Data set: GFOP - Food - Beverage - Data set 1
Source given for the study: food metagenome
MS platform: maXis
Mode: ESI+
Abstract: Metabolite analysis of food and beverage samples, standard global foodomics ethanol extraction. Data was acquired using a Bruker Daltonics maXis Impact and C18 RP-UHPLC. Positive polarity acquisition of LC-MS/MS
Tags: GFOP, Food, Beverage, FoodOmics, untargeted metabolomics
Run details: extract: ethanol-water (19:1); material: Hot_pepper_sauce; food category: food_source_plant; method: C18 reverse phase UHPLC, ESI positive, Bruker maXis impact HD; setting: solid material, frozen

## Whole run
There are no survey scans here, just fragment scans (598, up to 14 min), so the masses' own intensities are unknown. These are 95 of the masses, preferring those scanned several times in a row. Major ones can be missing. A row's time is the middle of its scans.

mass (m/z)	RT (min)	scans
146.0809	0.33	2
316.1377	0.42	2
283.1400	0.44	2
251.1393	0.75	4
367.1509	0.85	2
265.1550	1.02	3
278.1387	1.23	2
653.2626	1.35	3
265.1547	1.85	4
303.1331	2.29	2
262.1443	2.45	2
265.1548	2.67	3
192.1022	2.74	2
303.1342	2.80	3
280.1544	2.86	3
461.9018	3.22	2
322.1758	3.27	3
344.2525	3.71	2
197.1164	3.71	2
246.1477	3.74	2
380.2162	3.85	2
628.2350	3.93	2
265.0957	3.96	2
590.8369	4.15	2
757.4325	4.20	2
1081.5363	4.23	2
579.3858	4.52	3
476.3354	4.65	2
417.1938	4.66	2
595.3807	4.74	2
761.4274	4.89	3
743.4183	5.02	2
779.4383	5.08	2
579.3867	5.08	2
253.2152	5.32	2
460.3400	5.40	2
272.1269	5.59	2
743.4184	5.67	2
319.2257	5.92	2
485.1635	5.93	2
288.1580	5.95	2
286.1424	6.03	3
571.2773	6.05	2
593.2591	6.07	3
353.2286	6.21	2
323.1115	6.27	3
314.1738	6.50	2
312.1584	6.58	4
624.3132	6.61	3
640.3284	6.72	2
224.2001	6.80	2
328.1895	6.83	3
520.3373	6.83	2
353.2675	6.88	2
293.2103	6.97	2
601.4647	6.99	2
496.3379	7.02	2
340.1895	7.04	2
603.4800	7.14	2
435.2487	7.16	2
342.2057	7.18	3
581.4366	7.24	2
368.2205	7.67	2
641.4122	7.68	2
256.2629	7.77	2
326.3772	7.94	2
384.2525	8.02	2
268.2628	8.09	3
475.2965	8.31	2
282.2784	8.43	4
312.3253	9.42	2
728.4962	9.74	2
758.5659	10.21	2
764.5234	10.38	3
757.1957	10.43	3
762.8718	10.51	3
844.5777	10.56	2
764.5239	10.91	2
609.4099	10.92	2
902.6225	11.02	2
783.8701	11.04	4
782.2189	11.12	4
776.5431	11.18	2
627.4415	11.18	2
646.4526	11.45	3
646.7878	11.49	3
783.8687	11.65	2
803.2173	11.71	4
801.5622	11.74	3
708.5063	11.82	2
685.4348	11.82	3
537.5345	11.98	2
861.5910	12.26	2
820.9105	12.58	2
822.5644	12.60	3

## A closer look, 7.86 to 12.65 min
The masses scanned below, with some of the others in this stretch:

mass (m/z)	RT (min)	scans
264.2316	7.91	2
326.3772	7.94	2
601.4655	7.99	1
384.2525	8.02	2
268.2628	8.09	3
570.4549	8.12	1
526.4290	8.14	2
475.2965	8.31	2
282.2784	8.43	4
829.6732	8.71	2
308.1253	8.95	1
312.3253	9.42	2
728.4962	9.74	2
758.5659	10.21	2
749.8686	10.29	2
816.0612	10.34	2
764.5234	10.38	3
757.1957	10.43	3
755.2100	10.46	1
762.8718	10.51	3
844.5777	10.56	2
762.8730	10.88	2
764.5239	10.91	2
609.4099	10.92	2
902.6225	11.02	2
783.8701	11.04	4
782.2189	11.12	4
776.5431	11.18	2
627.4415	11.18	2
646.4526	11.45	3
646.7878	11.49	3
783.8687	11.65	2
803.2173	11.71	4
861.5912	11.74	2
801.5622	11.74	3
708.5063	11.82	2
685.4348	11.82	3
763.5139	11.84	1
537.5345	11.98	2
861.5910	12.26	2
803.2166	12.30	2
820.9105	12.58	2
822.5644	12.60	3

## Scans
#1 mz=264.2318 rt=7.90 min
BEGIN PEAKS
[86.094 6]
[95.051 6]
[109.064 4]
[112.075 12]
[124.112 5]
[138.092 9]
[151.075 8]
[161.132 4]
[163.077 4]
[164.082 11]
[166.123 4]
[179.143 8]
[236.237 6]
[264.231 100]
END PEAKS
Ion formula probably C17H30NO+.

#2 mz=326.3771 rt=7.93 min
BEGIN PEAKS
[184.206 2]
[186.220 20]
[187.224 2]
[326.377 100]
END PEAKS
[M]+ of C22H48N: Didecyl-dimethylammonium, CCCCCCCCCC[N+](C)(C)CCCCCCCCCC, or an isomer much like it. Confidence 0.96. Class: Organonitrogen compounds.
Assigned peaks:
  326.377: precursor
  186.220: C12H28N+
  184.206: C12H26N+

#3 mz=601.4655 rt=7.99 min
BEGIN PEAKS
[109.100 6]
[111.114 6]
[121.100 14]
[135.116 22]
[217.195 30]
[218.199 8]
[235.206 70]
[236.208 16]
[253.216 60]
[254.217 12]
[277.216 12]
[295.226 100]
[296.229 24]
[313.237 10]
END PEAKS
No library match. No confident formula. Low-mass fragments fit 135.116 C10H15+, 121.100 C9H13+.

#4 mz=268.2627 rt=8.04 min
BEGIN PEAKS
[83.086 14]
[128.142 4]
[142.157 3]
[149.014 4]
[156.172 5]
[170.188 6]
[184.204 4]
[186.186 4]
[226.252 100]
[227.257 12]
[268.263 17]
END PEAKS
Ion formula probably C17H34NO+. This spectrum alone may not be enough to confirm it. Confidence 0.73.
Assigned peaks:
  268.263: precursor
  226.252: C15H32N+
  83.086: C6H11+

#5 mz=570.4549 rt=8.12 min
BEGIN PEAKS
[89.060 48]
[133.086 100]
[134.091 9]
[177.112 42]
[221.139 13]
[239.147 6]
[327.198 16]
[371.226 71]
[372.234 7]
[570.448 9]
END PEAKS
C29H64NO9+; most likely C29H60O9 as [M+NH4]+. No structure assigned. Confidence 0.94. Class: Organooxygen compounds.
Assigned peaks:
  371.226: C16H35O9+
  221.139: C13H19NO2+•
  177.112: C8H17O4+
  133.086: C6H13O3+
  89.060: C4H9O2+
Ranked candidates for C29H60O9 [M+NH4]+:
  CCCCCCCCCCCC(C)OCCOCCOCCOCCOCCOCCOCCOCCO (26%)
  CCCCCCCCCCCCCOCCOCCOCCOCCOCCOCCOCCOCCO (14%)
  CCCCCCCCCCC(CC)OCCOCCOCCOCCOCCOCCOCCOCCO (in silico) (4%)
  CCCCCCC(CCCCCC)OCCOCCOCCOCCOCCOCCOCCOCCO (in silico) (3%)
  not listed (53%)

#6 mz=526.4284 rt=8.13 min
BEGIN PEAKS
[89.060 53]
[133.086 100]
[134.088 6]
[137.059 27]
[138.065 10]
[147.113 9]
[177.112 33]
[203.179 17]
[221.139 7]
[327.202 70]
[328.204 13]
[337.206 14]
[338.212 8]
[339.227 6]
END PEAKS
C27H60NO8+; most likely C27H56O8 as [M+NH4]+. No structure assigned. Confidence 0.94. Class: Organooxygen compounds.
Assigned peaks:
  327.202: C14H31O8+
  203.179: C15H23+
  137.059: C8H9O2+
Ranked candidates for C27H56O8 [M+NH4]+:
  CCCCCCCCCCCCCOCCOCCOCCOCCOCCOCCOCCO (19%)
  CCCCCCCCCCCC(C)OCCOCCOCCOCCOCCOCCOCCO (in silico) (10%)
  not listed (71%)

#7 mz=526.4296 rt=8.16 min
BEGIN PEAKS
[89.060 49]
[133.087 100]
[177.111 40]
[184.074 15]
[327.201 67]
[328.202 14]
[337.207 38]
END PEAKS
Ion formula probably C27H60NO8+. A better scan would help confirm this.

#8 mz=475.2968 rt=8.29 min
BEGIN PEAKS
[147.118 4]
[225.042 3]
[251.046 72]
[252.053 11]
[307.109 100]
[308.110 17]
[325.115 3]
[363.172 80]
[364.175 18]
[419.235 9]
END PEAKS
C28H44O4P+; most likely C28H43O4P as [M+H]+. No structure assigned. Confidence 0.90.
Assigned peaks:
  419.235: C24H36O4P+
  363.172: C20H28O4P+
  307.109: C16H20O4P+
  252.053: C12H13O4P+•
  251.046: C12H12O4P+

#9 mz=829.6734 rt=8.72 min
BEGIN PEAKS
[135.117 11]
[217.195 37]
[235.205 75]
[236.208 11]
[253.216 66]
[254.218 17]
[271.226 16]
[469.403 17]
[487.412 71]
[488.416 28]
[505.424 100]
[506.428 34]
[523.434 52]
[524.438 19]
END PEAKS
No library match. No confident formula. Low-mass fragments fit 135.117 C10H15+.

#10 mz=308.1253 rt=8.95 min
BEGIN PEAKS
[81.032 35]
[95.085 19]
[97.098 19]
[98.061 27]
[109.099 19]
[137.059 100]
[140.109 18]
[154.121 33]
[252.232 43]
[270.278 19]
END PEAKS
[M+Na]+ of C17H19NO3, probably Piperine, O=C(C=CC=Cc1ccc2c(c1)OCO2)N1CCCCC1. Confidence 0.85. Class: Benzodioxoles. This ion alone may not settle the call.
Assigned peaks:
  154.121: C9H16NO+
  137.059: C8H9O2+
  98.061: C5H8NO+
  95.085: C7H11+

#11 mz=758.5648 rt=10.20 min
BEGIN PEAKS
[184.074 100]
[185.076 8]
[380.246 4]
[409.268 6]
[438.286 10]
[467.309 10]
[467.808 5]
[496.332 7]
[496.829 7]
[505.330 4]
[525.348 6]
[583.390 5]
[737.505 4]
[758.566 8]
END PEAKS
Fragments are those of a phosphatidylcholine. Mass fits PC 34:2, C42H80NO8P, as [M+H]+. Only the total of carbons and double bonds is known.
Assigned peaks:
  758.566: precursor
  505.330: C26H50O7P+
  467.309: C23H48O7P+
  409.268: C20H42O6P+
  184.074: C5H15NO4P+

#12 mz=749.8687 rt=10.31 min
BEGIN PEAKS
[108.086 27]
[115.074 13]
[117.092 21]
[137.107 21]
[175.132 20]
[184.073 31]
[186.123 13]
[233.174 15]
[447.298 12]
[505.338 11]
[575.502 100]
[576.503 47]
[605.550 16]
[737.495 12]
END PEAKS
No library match. No confident formula. Low-mass fragments fit 137.107 C8H13N2+.

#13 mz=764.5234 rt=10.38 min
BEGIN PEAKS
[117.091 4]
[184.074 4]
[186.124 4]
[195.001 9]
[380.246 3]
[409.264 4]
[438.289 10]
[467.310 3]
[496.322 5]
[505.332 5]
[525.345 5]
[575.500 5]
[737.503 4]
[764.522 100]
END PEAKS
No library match. No confident formula. Low-mass fragments fit 117.091 C6H13O2+.

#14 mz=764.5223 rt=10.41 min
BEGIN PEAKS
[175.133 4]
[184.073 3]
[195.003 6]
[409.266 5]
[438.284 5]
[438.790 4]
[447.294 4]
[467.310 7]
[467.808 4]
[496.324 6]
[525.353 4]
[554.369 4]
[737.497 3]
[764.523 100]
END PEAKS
Ion formula probably C43H75NO8P+. A better scan would help confirm this.

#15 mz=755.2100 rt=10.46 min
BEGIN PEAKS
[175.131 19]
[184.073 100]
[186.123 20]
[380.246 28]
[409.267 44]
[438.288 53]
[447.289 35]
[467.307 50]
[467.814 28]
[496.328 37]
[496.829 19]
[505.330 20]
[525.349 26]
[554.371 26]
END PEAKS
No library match. No confident formula.

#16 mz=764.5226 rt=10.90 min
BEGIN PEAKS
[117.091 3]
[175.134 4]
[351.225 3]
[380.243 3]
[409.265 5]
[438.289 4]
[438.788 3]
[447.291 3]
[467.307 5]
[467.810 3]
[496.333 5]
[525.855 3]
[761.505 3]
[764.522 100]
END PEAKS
Composition C43H75NO8P+; not identified further. A better scan would help confirm this.

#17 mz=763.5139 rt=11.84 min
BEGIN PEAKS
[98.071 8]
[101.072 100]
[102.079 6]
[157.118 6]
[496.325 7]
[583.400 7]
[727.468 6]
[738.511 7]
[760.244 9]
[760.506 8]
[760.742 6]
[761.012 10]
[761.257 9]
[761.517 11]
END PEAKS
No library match. No confident formula. Low-mass fragments fit 101.072 C4H9N2O+, 98.071 C4H8N3+.

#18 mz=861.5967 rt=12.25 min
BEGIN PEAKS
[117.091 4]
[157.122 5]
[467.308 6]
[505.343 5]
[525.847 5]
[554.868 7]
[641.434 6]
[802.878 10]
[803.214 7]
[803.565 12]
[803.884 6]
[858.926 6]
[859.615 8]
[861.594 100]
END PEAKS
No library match. No confident formula. Low-mass fragments fit 157.122 C9H17O2+, 117.091 C6H13O2+.

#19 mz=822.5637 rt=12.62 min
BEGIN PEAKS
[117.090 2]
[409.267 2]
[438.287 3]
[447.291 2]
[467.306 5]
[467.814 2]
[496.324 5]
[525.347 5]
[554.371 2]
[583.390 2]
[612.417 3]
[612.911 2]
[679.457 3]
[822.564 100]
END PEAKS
Ion formula probably C46H81NO9P+. A better scan would help confirm this.

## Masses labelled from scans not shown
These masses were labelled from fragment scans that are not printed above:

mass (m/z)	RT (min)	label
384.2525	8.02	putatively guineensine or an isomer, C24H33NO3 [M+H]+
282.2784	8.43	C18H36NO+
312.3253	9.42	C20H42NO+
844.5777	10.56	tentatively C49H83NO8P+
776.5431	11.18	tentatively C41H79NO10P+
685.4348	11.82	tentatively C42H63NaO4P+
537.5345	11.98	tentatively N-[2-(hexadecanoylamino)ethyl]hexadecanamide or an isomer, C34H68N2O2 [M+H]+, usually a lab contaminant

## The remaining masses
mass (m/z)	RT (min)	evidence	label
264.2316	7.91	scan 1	tentatively C17H30NO+
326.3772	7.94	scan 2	Didecyl-dimethylammonium or an isomer, C22H48N [M]+, usually a lab contaminant
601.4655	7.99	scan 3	not assigned
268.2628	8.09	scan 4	tentatively C17H34NO+
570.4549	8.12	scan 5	probably C29H60O9 [M+NH4]+
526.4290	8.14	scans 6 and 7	probably C27H56O8 [M+NH4]+
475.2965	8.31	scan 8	probably C28H43O4P [M+H]+
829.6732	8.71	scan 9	not assigned
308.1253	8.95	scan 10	likely Piperine, C17H19NO3 [M+Na]+
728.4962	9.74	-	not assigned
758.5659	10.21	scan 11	PC 34:2, C42H80NO8P [M+H]+
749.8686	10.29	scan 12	not assigned
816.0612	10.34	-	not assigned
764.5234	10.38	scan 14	tentatively C43H75NO8P+
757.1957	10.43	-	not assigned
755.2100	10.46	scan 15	not assigned
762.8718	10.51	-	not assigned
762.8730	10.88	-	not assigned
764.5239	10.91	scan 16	probably C43H75NO8P+
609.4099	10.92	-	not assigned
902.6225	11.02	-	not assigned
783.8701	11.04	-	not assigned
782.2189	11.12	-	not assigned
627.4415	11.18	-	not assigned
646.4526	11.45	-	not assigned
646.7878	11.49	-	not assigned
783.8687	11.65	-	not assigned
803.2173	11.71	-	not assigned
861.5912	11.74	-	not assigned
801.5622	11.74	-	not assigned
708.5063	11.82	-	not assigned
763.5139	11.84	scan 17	not assigned
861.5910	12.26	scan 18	not assigned
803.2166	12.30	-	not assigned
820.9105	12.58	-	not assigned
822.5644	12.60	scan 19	tentatively C46H81NO9P+